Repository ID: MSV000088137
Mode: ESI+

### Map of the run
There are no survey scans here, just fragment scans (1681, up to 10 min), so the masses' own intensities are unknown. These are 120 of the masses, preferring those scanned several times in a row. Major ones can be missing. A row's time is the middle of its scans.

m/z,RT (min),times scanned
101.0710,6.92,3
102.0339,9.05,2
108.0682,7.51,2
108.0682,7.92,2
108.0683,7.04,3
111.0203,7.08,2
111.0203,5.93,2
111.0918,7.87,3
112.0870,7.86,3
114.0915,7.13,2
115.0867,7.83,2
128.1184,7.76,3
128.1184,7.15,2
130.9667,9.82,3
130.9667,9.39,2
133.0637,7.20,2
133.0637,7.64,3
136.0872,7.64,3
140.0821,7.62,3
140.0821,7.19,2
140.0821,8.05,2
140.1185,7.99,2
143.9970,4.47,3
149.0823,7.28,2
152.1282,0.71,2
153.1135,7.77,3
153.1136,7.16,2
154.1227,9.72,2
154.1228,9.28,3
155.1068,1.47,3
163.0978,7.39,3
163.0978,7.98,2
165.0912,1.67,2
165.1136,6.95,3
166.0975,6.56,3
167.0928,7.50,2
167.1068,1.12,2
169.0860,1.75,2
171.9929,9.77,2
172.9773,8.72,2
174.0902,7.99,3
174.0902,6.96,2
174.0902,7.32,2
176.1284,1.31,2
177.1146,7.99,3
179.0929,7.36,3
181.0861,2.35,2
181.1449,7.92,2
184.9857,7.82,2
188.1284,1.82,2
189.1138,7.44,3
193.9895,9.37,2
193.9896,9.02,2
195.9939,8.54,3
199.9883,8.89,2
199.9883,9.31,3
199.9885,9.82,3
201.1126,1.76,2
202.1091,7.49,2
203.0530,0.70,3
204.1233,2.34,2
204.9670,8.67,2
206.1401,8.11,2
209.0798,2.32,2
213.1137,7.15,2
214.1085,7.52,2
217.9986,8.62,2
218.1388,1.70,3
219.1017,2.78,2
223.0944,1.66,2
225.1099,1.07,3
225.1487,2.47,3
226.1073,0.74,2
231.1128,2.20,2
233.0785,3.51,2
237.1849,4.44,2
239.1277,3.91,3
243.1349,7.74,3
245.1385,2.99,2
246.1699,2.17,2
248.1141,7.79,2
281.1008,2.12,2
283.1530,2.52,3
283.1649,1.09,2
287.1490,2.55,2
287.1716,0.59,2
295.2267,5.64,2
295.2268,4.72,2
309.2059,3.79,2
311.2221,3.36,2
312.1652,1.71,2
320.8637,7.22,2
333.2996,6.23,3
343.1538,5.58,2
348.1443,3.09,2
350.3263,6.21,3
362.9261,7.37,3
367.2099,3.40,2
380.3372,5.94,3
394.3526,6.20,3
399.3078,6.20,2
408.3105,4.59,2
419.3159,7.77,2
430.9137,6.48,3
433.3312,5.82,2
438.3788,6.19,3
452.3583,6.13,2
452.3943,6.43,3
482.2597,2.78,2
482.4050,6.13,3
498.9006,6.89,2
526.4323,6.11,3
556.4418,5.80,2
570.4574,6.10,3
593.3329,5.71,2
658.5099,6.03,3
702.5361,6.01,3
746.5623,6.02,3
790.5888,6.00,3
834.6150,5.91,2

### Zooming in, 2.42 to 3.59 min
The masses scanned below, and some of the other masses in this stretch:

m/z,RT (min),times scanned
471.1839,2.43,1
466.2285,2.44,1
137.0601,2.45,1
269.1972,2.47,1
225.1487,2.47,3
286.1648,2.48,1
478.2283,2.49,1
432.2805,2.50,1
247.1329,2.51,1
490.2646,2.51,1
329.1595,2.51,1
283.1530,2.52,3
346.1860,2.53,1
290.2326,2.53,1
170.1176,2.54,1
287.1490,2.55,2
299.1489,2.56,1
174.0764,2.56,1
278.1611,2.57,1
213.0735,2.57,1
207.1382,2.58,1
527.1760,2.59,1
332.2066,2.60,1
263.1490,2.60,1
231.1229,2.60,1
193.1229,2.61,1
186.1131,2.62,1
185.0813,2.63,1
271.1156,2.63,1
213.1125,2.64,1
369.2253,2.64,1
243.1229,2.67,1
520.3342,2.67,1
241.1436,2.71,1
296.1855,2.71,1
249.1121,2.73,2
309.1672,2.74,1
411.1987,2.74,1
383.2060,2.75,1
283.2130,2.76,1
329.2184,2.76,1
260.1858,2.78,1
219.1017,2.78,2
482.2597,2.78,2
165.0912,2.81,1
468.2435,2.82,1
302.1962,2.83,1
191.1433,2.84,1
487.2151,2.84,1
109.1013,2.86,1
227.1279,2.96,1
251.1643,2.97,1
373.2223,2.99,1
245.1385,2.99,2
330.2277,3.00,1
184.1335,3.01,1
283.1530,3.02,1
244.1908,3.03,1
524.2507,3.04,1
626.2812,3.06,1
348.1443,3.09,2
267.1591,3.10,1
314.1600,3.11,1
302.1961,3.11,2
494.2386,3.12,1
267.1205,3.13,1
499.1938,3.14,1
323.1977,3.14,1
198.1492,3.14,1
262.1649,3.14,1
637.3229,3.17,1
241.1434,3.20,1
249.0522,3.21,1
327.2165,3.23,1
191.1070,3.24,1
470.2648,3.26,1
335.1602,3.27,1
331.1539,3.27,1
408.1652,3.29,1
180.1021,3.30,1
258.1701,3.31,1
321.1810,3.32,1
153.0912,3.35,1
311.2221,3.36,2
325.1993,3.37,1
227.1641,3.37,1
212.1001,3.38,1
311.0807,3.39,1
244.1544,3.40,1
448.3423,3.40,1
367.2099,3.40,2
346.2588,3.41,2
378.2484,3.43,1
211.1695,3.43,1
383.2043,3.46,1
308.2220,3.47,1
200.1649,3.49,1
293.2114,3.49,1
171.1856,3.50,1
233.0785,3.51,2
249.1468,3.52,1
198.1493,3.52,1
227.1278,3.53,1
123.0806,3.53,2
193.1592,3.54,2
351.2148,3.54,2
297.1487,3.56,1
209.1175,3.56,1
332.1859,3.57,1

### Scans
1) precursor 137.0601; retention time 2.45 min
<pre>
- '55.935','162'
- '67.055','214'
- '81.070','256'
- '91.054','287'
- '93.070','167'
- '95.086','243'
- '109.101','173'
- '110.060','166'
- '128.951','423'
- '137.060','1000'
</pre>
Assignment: Composition C8H9O2+; not identified further. May be an in-source fragment.

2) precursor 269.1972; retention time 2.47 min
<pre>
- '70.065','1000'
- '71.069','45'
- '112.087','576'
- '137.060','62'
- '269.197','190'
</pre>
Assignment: Ion formula probably C13H25N4O2+. (p = 0.71).
Peaks:
70.065 = C4H8N+
112.087 = C5H10N3+
137.060 = C8H9O2+
269.197 = C13H25N4O2+ precursor

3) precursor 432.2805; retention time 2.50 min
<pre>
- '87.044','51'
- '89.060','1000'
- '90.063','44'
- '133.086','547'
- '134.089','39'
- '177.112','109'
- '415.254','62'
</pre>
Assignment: Likely Nonaethylene glycol, OCCOCCOCCOCCOCCOCCOCCOCCOCCO (C18H38O10, [M+NH4]+). (p = 0.87).
Peaks:
87.044 = C4H7O2+
89.060 = C4H9O2+ from *CCOCCO
133.086 = C6H13O3+ from *CCOCCOCCO
177.112 = C8H17O4+ from *CCOCCOCCOCCO
415.254 = C18H39O10+
Structure candidates for C18H38O10 [M+NH4]+, most likely first:
Nonaethylene glycol, OCCOCCOCCOCCOCCOCCOCCOCCOCCO: 0.87
something else: 0.13

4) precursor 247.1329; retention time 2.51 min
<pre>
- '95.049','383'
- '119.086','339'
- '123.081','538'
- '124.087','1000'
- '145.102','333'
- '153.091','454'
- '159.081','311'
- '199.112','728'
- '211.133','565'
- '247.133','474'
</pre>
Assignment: Composition C15H19O3+; not identified further. (p = 0.99).
Peaks:
95.049 = C6H7O+
119.086 = C9H11+
123.081 = C8H11O+
145.102 = C11H13+
153.091 = C9H13O2+
159.081 = C11H11O+
199.112 = C14H15O+
247.133 = C15H19O3+ precursor

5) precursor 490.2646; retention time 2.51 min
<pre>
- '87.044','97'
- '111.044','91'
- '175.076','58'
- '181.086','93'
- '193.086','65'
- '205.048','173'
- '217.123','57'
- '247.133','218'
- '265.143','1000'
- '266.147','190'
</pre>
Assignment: Ion C23H40NO10+, likely [M+NH4]+ of C23H36O10; structure open. (p = 0.78).
Peaks:
87.044 = C4H7O2+
111.044 = C6H7O2+
175.076 = C11H11O2+
181.086 = C10H13O3+
193.086 = C11H13O3+
217.123 = C14H17O2+
247.133 = C15H19O3+
265.143 = C15H21O4+

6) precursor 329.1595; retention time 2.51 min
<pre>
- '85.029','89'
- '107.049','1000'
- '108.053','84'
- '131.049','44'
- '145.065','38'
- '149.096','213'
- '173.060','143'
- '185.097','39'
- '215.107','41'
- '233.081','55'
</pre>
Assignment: Ion C16H25O7+, likely [M+H]+ of C16H24O7; structure open. (p = 0.98).
Peaks:
85.029 = C4H5O2+
107.049 = C7H7O+
131.049 = C9H7O+
149.096 = C10H13O+
173.060 = C11H9O2+
215.107 = C14H15O2+
233.081 = C13H13O4+
Structure candidates for C16H24O7 [M+H]+, most likely first:
Rhododendrin, CC(CCc1ccc(O)cc1)OC1OC(CO)C(O)C(O)C1O: 0.47
CC(O)CCc1ccc(OC2OC(CO)C(O)C(O)C2O)cc1: 0.10
something else: 0.43

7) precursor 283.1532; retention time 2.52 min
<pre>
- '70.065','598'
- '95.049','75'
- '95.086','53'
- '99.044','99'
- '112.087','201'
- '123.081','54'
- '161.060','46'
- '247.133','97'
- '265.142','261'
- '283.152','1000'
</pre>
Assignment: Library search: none. No formula scored well. Mass differences fit H2O to 265.142, 2 H2O to 247.133. By mass alone: 123.081 C8H11O+, 112.087 C5H10N3+, 99.044 C5H7O2+, 95.086 C7H11+, 95.049 C6H7O+, 70.065 C4H8N+.

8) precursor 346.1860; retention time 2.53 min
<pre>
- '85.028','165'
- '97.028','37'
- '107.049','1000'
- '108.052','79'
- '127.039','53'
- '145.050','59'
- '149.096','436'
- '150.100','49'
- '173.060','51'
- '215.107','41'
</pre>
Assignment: Appears at about the same time as scan 6, and together they fit one molecule, C16H24O7, as [M+H]+ there and [M+NH4]+ here. Likely Rhododendrin, CC(CCc1ccc(O)cc1)OC1OC(CO)C(O)C(O)C1O or a close isomer (C16H24O7, [M+NH4]+). (p = 0.70).
Peaks:
85.028 = C4H5O2+
107.049 = C7H7O+
127.039 = C6H7O3+
145.050 = C6H9O4+
149.096 = C10H13O+
173.060 = C11H9O2+
215.107 = C14H15O2+

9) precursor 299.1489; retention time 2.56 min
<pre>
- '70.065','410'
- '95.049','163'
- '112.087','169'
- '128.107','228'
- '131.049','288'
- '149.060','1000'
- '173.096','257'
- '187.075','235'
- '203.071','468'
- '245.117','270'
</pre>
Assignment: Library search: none. No formula scored well. Mass differences fit 3 H2O to 245.117. By mass alone: 128.107 C7H14NO+, 112.087 C5H10N3+, 95.049 C6H7O+, 70.065 C4H8N+.

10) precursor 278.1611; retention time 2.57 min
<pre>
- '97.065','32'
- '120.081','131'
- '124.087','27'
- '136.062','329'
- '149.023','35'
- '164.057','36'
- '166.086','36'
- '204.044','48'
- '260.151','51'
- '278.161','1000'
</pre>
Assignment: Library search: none. Tentative formulas, best first: C13H20N5O2+ 0.86. If right, neutral C13H19N5O2, [M+H]+. Assuming C13H20N5O2+: fragment formulas: 260.151 C13H18N5O+, 166.086 C9H12NO2+, 164.057 C6H6N5O+, 136.062 C5H6N5+, 124.087 C6H10N3+, 120.081 C8H10N+, 97.065 C6H9O+. Mass differences fit H2O to 260.151.

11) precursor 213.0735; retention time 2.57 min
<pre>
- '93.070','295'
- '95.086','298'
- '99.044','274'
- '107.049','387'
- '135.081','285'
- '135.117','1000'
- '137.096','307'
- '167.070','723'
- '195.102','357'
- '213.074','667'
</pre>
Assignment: Ion formula probably C8H14NaO5+. This spectrum alone may not be enough to confirm it. Some main peaks are unassigned, so the spectrum may be mixed.

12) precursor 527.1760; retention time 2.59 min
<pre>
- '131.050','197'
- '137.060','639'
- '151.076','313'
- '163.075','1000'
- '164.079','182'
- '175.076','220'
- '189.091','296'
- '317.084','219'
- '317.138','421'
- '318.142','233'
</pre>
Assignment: Ion formula probably C22H32NaO13+. This scan alone may not settle the call. (p = 0.73).
Peaks:
131.050 = C9H7O+
137.060 = C8H9O2+
151.076 = C9H11O2+
163.075 = C10H11O2+
175.076 = C11H11O2+
189.091 = C12H13O2+
317.084 = C11H18NaO9+
317.138 = C18H21O5+
Structure candidates for C22H32O13 [M+Na]+, most likely first:
CCC(=O)c1cc(OC)c(OC2OC(COC3OCC(O)(CO)C3O)C(O)C(O)C2O)c(OC)c1 (in silico): 0.10
COc1cc(C=CCO)cc(OC)c1OC1OC(COC2OCC(O)(CO)C2O)C(O)C(O)C1O: 0.03
something else: 0.87

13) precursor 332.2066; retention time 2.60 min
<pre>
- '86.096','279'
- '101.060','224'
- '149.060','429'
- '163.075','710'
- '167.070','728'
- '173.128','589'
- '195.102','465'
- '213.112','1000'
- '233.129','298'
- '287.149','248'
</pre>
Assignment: Ion formula probably C16H30NO6+. Another ion of the same compound would help confirm this. (p = 0.53).
Peaks:
86.096 = C5H12N+
101.060 = C5H9O2+
149.060 = C9H9O2+
163.075 = C10H11O2+
167.070 = C9H11O3+
213.112 = C11H17O4+
287.149 = C14H23O6+

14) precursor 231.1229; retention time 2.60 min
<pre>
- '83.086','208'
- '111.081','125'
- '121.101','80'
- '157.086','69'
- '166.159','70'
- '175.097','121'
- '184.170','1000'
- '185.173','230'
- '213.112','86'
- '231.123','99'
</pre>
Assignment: Ion C11H19O5+, likely [M+H]+ of C11H18O5; structure open. Some main peaks are unassigned, so the spectrum may be mixed.

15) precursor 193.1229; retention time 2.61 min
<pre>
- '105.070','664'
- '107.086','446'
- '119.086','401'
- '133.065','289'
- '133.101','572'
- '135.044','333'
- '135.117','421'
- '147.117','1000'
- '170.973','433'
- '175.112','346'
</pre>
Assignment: Ion C12H17O2+, likely [M+H]+ of C12H16O2; structure open. (p = 0.87).
Peaks:
105.070 = C8H9+
107.086 = C8H11+
119.086 = C9H11+
133.065 = C9H9O+
133.101 = C10H13+
135.044 = C8H7O2+
135.117 = C10H15+
147.117 = C11H15+
175.112 = C12H15O+

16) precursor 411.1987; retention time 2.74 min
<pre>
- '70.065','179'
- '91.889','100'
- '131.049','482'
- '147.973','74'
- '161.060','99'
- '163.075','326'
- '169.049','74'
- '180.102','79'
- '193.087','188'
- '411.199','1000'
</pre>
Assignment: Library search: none. No formula scored well. By mass alone: 70.065 C4H8N+.

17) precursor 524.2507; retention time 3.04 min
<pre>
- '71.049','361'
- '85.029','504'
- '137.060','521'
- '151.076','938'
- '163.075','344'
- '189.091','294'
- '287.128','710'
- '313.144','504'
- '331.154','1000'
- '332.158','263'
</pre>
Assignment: Likely Icariside E4, COc1cc(C2Oc3c(OC)cc(CCCO)cc3C2CO)ccc1OC1OC(C)C(O)C(O)C1O or a close isomer (C26H34O10, [M+NH4]+). (p = 0.76).
Peaks:
71.049 = C4H7O+
85.029 = C4H5O2+
137.060 = C8H9O2+
151.076 = C9H11O2+
163.075 = C10H11O2+
189.091 = C12H13O2+
287.128 = C17H19O4+
313.144 = C19H21O4+
331.154 = C19H23O5+

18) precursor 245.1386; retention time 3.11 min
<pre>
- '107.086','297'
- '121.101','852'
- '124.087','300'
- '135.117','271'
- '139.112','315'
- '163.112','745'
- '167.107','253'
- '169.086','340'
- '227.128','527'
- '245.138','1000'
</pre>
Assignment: Composition C12H21O5+; not identified further. (p = 1.00).
Peaks:
107.086 = C8H11+
121.101 = C9H13+
135.117 = C10H15+
139.112 = C9H15O+
163.112 = C11H15O+
167.107 = C10H15O2+
169.086 = C9H13O3+
227.128 = C12H19O4+
245.138 = C12H21O5+ precursor

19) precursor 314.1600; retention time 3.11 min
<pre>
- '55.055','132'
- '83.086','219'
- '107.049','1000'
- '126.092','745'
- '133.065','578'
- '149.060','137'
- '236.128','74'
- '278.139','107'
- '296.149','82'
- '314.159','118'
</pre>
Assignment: Composition C15H24NO6+; not identified further. (p = 0.98).
Peaks:
55.055 = C4H7+
83.086 = C6H11+
107.049 = C7H7O+
126.092 = C7H12NO+
133.065 = C9H9O+
149.060 = C9H9O2+
236.128 = C13H18NO3+
278.139 = C15H20NO4+
296.149 = C15H22NO5+
314.159 = C15H24NO6+ precursor

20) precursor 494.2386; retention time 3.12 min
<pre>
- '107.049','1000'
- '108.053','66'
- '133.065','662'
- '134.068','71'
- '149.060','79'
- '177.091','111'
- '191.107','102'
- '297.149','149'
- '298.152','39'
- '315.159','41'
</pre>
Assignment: Neutral formula C25H32O9 ([M+NH4]+); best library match 1,7-bis(4-hydroxyphenyl)-5-[(2R,3R,4S,5S,6R)-3,4,5-trihydroxy-6-(hydroxymethyl)oxan-2-yl]oxyheptan-3-one, SMILES c1cc(O)ccc1CCC(=O)CC(CCc1ccc(O)cc1)OC1OC(CO)C(O)C(O)C1O. Stereochemistry is not determined.
Peaks:
107.049 = C7H7O+
133.065 = C9H9O+
149.060 = C9H9O2+
177.091 = C11H13O2+
191.107 = C12H15O2+
297.149 = C19H21O3+
315.159 = C19H23O4+

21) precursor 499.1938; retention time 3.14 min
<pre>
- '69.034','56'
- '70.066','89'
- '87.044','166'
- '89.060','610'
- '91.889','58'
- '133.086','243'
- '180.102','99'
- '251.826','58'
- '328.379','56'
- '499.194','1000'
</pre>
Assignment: Appears at about the same time as scan 20, and together they fit one molecule, C25H32O9, as [M+NH4]+ there and [M+Na]+ here. Without that clue: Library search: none. No formula scored well. By mass alone: 133.086 C6H13O3+, 89.060 C4H9O2+, 87.044 C4H7O2+, 70.066 C4H8N+, 69.034 C4H5O+.

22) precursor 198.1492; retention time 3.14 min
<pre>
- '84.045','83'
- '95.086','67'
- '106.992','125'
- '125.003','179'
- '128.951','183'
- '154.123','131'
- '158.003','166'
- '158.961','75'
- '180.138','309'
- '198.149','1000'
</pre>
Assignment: Composition C11H20NO2+; not identified further. Another ion of the same compound would help confirm this. (p = 0.94).
Peaks:
84.045 = C4H6NO+
95.086 = C7H11+
154.123 = C9H16NO+
180.138 = C11H18NO+
198.149 = C11H20NO2+ precursor

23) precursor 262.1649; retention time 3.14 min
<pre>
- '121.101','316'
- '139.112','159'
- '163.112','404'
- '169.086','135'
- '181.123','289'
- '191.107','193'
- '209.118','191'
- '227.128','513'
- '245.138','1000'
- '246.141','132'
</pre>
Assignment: Ion C12H24NO5+, likely [M+NH4]+ of C12H20O5; structure open. (p = 0.97).
Peaks:
121.101 = C9H13+
139.112 = C9H15O+
163.112 = C11H15O+
169.086 = C9H13O3+
181.123 = C11H17O2+
191.107 = C12H15O2+
209.118 = C12H17O3+
227.128 = C12H19O4+
245.138 = C12H21O5+

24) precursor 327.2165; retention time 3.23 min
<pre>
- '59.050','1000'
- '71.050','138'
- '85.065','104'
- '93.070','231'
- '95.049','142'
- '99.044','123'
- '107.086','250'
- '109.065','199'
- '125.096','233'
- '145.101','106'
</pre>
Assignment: Composition C18H31O5+; not identified further. (p = 0.96).
Peaks:
59.050 = C3H7O+
71.050 = C4H7O+
85.065 = C5H9O+
93.070 = C7H9+
95.049 = C6H7O+
99.044 = C5H7O2+
107.086 = C8H11+
109.065 = C7H9O+
125.096 = C8H13O+
145.101 = C11H13+

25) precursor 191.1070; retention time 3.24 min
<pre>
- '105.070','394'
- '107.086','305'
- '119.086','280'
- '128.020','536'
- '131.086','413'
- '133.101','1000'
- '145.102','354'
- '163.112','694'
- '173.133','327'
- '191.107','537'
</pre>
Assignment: Composition C12H15O2+; not identified further. (p = 1.00).
Peaks:
105.070 = C8H9+
107.086 = C8H11+
119.086 = C9H11+
131.086 = C10H11+
133.101 = C10H13+
145.102 = C11H13+
163.112 = C11H15O+
191.107 = C12H15O2+ precursor

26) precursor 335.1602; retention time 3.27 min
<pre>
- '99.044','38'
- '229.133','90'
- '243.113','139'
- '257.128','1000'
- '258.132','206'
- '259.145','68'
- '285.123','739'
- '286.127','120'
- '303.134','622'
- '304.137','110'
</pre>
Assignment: Ion C17H23N2O5+, likely [M+H]+ of C17H22N2O5; structure open. (p = 0.97).
Peaks:
229.133 = C14H17N2O+
243.113 = C14H15N2O2+
257.128 = C15H17N2O2+
259.145 = C15H19N2O2+
285.123 = C16H17N2O3+
303.134 = C16H19N2O4+

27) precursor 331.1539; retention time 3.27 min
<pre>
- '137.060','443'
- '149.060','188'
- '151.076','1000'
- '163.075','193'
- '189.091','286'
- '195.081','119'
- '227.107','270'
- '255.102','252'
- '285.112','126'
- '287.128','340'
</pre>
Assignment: Composition C19H23O5+; not identified further. (p = 1.00).
Peaks:
137.060 = C8H9O2+
149.060 = C9H9O2+
151.076 = C9H11O2+
163.075 = C10H11O2+
189.091 = C12H13O2+
195.081 = C14H11O+
227.107 = C15H15O2+
255.102 = C16H15O3+
285.112 = C17H17O4+
287.128 = C17H19O4+

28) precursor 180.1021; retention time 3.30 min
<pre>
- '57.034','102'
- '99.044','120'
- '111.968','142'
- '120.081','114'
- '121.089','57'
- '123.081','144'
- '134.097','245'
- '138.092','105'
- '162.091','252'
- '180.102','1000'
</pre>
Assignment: Composition C10H14NO2+; not identified further. (p = 1.00).
Peaks:
57.034 = C3H5O+
99.044 = C5H7O2+
120.081 = C8H10N+
121.089 = C8H11N+•
123.081 = C8H11O+
134.097 = C9H12N+
138.092 = C8H12NO+
162.091 = C10H12NO+
180.102 = C10H14NO2+ precursor

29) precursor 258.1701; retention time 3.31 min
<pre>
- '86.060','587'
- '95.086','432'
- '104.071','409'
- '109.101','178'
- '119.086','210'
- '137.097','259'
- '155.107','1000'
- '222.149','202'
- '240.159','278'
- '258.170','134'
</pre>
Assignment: Ion C13H24NO4+, likely [M+H]+ of C13H23NO4; structure open. (p = 0.88).
Peaks:
86.060 = C4H8NO+
95.086 = C7H11+
104.071 = C4H10NO2+
109.101 = C8H13+
119.086 = C9H11+
137.097 = C9H13O+
155.107 = C9H15O2+
222.149 = C13H20NO2+
240.159 = C13H22NO3+
258.170 = C13H24NO4+ precursor

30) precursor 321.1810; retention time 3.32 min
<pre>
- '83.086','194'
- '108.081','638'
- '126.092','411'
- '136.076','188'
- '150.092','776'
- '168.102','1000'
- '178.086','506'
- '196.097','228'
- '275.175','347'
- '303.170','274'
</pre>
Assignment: Composition C17H25N2O4+; not identified further. (p = 1.00).
Peaks:
83.086 = C6H11+
108.081 = C7H10N+
126.092 = C7H12NO+
136.076 = C8H10NO+
150.092 = C9H12NO+
168.102 = C9H14NO2+
178.086 = C10H12NO2+
196.097 = C10H14NO3+
275.175 = C16H23N2O2+
303.170 = C17H23N2O3+

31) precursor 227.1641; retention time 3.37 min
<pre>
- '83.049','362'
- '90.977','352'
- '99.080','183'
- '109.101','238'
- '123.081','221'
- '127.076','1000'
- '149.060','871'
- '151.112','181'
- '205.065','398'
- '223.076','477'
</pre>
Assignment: Ion C13H23O3+, likely [M+H]+ of C13H22O3; structure open. (p = 0.95).
Peaks:
83.049 = C5H7O+
99.080 = C6H11O+
109.101 = C8H13+
123.081 = C8H11O+
127.076 = C7H11O2+
151.112 = C10H15O+

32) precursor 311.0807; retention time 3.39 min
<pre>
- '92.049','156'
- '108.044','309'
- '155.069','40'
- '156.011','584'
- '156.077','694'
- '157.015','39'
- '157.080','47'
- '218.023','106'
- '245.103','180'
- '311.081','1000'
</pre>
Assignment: [M+H]+, C12H14N4O4S, COc1cc(NS(=O)(=O)c2ccc(N)cc2)nc(OC)n1, Sulfadimethoxine [level 2] The isomer Sulfadoxine (COc1ncnc(NS(=O)(=O)c2ccc(N)cc2)c1OC) fits about as well.
Peaks:
92.049 = C6H6N+
108.044 = C6H6NO+
156.011 = C6H6NO2S+
156.077 = C6H10N3O2+
218.023 = C6H8N3O4S+
245.103 = C12H13N4O2+
311.081 = C12H15N4O4S+ precursor

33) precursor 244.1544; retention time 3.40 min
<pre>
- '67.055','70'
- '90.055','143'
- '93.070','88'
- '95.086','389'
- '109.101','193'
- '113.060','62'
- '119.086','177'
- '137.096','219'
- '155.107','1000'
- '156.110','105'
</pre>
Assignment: Composition C12H22NO4+; not identified further. (p = 1.00).
Peaks:
67.055 = C5H7+
90.055 = C3H8NO2+
93.070 = C7H9+
95.086 = C7H11+
109.101 = C8H13+
113.060 = C6H9O2+
119.086 = C9H11+
137.096 = C9H13O+
155.107 = C9H15O2+

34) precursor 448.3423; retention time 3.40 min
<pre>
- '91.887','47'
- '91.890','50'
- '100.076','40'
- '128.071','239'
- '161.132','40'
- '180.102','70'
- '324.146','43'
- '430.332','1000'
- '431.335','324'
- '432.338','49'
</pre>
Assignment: Composition C27H46NO4+; not identified further. (p = 1.00). Class: Steroids and steroid derivatives.
Peaks:
128.071 = C6H10NO2+
161.132 = C12H17+
180.102 = C10H14NO2+
430.332 = C27H44NO3+

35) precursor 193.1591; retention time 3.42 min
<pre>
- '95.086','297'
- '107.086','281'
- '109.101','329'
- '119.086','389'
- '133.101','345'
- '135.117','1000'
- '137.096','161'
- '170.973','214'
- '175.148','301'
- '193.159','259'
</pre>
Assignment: Composition C13H21O+; not identified further. (p = 1.00).
Peaks:
95.086 = C7H11+
107.086 = C8H11+
109.101 = C8H13+
119.086 = C9H11+
133.101 = C10H13+
135.117 = C10H15+
137.096 = C9H13O+
175.148 = C13H19+
193.159 = C13H21O+ precursor

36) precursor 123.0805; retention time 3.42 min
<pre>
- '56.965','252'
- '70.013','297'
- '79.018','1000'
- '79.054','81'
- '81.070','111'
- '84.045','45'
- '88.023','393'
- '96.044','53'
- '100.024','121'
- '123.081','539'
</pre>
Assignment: Ion C8H11O+, likely [M+H]+ of C8H10O; structure open. (p = 0.99).
Peaks:
79.018 = C5H3O+
79.054 = C6H7+
81.070 = C6H9+
123.081 = C8H11O+ precursor

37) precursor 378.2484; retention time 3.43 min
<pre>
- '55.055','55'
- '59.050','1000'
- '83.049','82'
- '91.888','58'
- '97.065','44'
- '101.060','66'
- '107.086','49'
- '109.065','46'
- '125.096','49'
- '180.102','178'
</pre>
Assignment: Ion C18H36NO7+, likely [M+NH4]+ of C18H32O7; structure open. (p = 0.94).
Peaks:
55.055 = C4H7+
59.050 = C3H7O+
83.049 = C5H7O+
97.065 = C6H9O+
101.060 = C5H9O2+
107.086 = C8H11+
109.065 = C7H9O+
125.096 = C8H13O+
180.102 = C10H14NO2+

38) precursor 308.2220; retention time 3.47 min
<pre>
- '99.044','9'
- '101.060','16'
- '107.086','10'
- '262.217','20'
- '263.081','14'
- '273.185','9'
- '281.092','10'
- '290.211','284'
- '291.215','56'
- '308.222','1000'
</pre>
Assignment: Composition C18H30NO3+; not identified further. (p = 1.00).
Peaks:
101.060 = C5H9O2+
262.217 = C17H28NO+
290.211 = C18H28NO2+
308.222 = C18H30NO3+ precursor

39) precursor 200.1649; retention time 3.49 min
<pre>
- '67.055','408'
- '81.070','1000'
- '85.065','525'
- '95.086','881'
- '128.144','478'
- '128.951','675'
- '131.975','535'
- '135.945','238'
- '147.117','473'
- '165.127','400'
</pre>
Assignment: Composition C11H22NO2+; not identified further. (p = 0.96).
Peaks:
67.055 = C5H7+
81.070 = C6H9+
85.065 = C5H9O+
95.086 = C7H11+
147.117 = C11H15+
165.127 = C11H17O+

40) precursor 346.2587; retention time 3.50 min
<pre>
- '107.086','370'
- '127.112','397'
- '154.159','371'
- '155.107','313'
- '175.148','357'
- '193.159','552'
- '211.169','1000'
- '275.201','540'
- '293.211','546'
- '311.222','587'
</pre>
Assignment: Composition C18H36NO5+; not identified further. (p = 0.96).
Peaks:
107.086 = C8H11+
127.112 = C8H15O+
154.159 = C10H20N+
155.107 = C9H15O2+
175.148 = C13H19+
211.169 = C13H23O2+
275.201 = C18H27O2+
293.211 = C18H29O3+
311.222 = C18H31O4+

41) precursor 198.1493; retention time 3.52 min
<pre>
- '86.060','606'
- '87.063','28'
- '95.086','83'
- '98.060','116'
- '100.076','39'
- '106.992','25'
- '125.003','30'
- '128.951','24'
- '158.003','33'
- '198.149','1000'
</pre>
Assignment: Composition C11H20NO2+; not identified further. (p = 0.99).
Peaks:
86.060 = C4H8NO+
95.086 = C7H11+
98.060 = C5H8NO+
100.076 = C5H10NO+
198.149 = C11H20NO2+ precursor

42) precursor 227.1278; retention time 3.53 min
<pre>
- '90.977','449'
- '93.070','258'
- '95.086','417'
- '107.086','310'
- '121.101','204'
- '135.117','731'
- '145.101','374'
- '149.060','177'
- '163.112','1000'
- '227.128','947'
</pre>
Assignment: Ion C12H19O4+, likely [M+H]+ of C12H18O4; structure open. (p = 0.91).
Peaks:
93.070 = C7H9+
95.086 = C7H11+
107.086 = C8H11+
121.101 = C9H13+
135.117 = C10H15+
145.101 = C11H13+
149.060 = C9H9O2+
163.112 = C11H15O+
227.128 = C12H19O4+ precursor

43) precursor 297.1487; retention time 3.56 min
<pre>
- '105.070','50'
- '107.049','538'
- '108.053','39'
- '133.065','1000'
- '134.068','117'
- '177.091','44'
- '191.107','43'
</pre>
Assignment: Composition C19H21O3+; not identified further. (p = 1.00).
Peaks:
105.070 = C8H9+
107.049 = C7H7O+
133.065 = C9H9O+
177.091 = C11H13O2+
191.107 = C12H15O2+

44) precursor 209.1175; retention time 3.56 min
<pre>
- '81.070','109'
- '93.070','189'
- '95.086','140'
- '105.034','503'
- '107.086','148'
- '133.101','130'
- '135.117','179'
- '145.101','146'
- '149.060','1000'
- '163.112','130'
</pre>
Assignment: Elutes with scan 42, and the two masses fit one molecule, C12H18O4, as [M+H]+ there and [M+H-H2O]+ here. So this ion is probably C12H17O3+.
Peaks:
81.070 = C6H9+
93.070 = C7H9+
95.086 = C7H11+
105.034 = C7H5O+
107.086 = C8H11+
133.101 = C10H13+
135.117 = C10H15+
145.101 = C11H13+
149.060 = C9H9O2+
163.112 = C11H15O+

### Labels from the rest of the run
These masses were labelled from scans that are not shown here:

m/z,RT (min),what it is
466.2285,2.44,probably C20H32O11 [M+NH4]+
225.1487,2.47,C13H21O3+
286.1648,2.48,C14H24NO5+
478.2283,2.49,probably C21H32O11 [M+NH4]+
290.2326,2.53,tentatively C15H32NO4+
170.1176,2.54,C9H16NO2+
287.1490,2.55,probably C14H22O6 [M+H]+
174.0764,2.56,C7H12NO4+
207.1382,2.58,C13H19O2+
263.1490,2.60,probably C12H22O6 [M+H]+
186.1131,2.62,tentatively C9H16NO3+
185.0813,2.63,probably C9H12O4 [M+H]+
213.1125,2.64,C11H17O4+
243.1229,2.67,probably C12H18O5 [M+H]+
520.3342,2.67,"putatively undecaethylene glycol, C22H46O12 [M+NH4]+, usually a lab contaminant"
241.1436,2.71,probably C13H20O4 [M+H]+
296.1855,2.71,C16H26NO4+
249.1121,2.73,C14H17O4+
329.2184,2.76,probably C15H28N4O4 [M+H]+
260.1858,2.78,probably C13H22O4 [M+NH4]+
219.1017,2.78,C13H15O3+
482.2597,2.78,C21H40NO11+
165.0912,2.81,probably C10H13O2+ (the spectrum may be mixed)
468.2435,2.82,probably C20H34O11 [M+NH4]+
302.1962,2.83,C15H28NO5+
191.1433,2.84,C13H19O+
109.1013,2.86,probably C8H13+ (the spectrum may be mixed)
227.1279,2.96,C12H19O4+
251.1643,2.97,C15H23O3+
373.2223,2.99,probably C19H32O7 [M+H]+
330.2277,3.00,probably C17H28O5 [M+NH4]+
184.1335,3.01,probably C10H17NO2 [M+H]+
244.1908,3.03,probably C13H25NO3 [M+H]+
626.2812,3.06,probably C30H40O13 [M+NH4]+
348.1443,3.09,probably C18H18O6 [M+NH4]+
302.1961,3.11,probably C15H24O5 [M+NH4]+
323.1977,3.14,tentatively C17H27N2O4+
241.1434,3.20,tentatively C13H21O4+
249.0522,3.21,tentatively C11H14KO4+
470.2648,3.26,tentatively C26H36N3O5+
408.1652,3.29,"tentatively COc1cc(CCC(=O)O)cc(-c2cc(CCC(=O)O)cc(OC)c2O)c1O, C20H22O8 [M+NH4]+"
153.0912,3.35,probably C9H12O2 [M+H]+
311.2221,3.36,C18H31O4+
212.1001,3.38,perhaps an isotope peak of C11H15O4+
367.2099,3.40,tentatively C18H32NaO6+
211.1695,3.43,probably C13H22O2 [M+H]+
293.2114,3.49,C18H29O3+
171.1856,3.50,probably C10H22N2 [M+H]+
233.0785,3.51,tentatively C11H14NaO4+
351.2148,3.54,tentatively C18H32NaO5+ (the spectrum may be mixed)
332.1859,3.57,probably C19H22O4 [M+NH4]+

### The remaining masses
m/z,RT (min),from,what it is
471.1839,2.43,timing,probably [M+Na]+ of the molecule that gives 466.2285 (C20H32O11)
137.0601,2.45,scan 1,probably C8H9O2+
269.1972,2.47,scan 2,tentatively C13H25N4O2+
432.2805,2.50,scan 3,"likely Nonaethylene glycol, C18H38O10 [M+NH4]+, usually a lab contaminant"
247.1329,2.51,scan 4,C15H19O3+
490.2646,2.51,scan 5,probably C23H36O10 [M+NH4]+
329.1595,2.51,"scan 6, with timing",probably [M+H]+ of the molecule that gives 346.1860 (likely Rhododendrin or an isomer)
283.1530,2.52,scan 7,unknown
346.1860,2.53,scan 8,"likely Rhododendrin or an isomer, C16H24O7 [M+NH4]+"
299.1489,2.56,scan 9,unknown
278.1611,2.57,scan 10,unknown
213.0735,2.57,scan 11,tentatively C8H14NaO5+ (the spectrum may be mixed)
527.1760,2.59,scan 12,tentatively C22H32NaO13+
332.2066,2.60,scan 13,tentatively C16H30NO6+
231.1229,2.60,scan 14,probably C11H18O5 [M+H]+ (the spectrum may be mixed)
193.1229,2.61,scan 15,probably C12H16O2 [M+H]+
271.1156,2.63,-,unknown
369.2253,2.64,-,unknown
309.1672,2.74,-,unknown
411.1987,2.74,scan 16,unknown
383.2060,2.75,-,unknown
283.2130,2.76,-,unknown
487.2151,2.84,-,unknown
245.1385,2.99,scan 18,C12H21O5+
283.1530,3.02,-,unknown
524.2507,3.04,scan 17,"likely Icariside E4 or an isomer, C26H34O10 [M+NH4]+"
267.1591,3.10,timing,probably [M+H-H2O]+ of the molecule that gives 302.1961 (C15H24O5)
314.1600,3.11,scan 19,C15H24NO6+
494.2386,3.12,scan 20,"putatively 1,7-bis(4-hydroxyphenyl)-5-[(2R,3R,4S,5S,6R)-3,4,5-trihydroxy-6-(hydroxymethyl)oxan-2-yl]oxyheptan-3-one or an isomer, C25H32O9 [M+NH4]+"
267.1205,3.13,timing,probably [M+Na]+ of the molecule that gives 262.1649 (C12H20O5)
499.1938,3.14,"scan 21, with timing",probably [M+Na]+ of the molecule that gives 494.2386 (C25H32O9)
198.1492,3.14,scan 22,probably C11H20NO2+
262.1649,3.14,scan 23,probably C12H20O5 [M+NH4]+
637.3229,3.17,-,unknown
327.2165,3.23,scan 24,C18H31O5+
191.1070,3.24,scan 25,C12H15O2+
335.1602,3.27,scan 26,probably C17H22N2O5 [M+H]+
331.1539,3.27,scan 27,C19H23O5+
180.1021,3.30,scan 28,C10H14NO2+
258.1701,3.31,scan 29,probably C13H23NO4 [M+H]+
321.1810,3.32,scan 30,C17H25N2O4+
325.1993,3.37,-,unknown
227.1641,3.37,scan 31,probably C13H22O3 [M+H]+
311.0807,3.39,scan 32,"putatively Sulfadimethoxine or an isomer, C12H14N4O4S [M+H]+, often an added standard"
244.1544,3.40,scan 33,C12H22NO4+
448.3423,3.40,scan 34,C27H46NO4+
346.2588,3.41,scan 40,C18H36NO5+
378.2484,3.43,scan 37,probably C18H32O7 [M+NH4]+
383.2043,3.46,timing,probably [M+Na]+ of the molecule that gives 378.2484 (C18H32O7)
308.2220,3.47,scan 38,C18H30NO3+
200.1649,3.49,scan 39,C11H22NO2+
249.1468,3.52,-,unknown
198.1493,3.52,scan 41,C11H20NO2+
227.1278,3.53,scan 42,probably C12H18O4 [M+H]+
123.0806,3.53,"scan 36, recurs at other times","probably C8H10O [M+H]+ (perhaps background, or a peak's tail)"
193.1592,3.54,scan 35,C13H21O+
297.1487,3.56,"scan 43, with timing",probably [M+H-H2O]+ of the molecule that gives 332.1859 (C19H22O4)
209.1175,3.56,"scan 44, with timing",probably [M+H-H2O]+ of the molecule that gives 227.1278 (C12H18O4)

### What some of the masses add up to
- At 2.44 min, 2 masses probably come from one molecule, C20H32O11: 466.2285 [M+NH4]+ and 471.1839 [M+Na]+.
- At 2.53 min, 2 masses probably come from one molecule, likely Rhododendrin or an isomer (C16H24O7): 346.1860 [M+NH4]+ and 329.1595 [M+H]+.
- At 3.11 min, 2 masses probably come from one molecule, C15H24O5: 302.1961 [M+NH4]+ and 267.1591 [M+H-H2O]+.
- At 3.12 min, 2 masses probably come from one molecule, putatively 1,7-bis(4-hydroxyphenyl)-5-[(2R,3R,4S,5S,6R)-3,4,5-trihydroxy-6-(hydroxymethyl)oxan-2-yl]oxyheptan-3-one or an isomer (C25H32O9): 494.2386 [M+NH4]+ and 499.1938 [M+Na]+.
- At 3.14 min, 2 masses probably come from one molecule, C12H20O5: 262.1649 [M+NH4]+ and 267.1205 [M+Na]+.
- At 3.43 min, 2 masses probably come from one molecule, C18H32O7: 378.2484 [M+NH4]+ and 383.2043 [M+Na]+.
- At 3.53 min, 2 masses probably come from one molecule, C12H18O4: 227.1278 [M+H]+ and 209.1175 [M+H-H2O]+.
- At 3.57 min, 2 masses probably come from one molecule, C19H22O4: 332.1859 [M+NH4]+ and 297.1487 [M+H-H2O]+.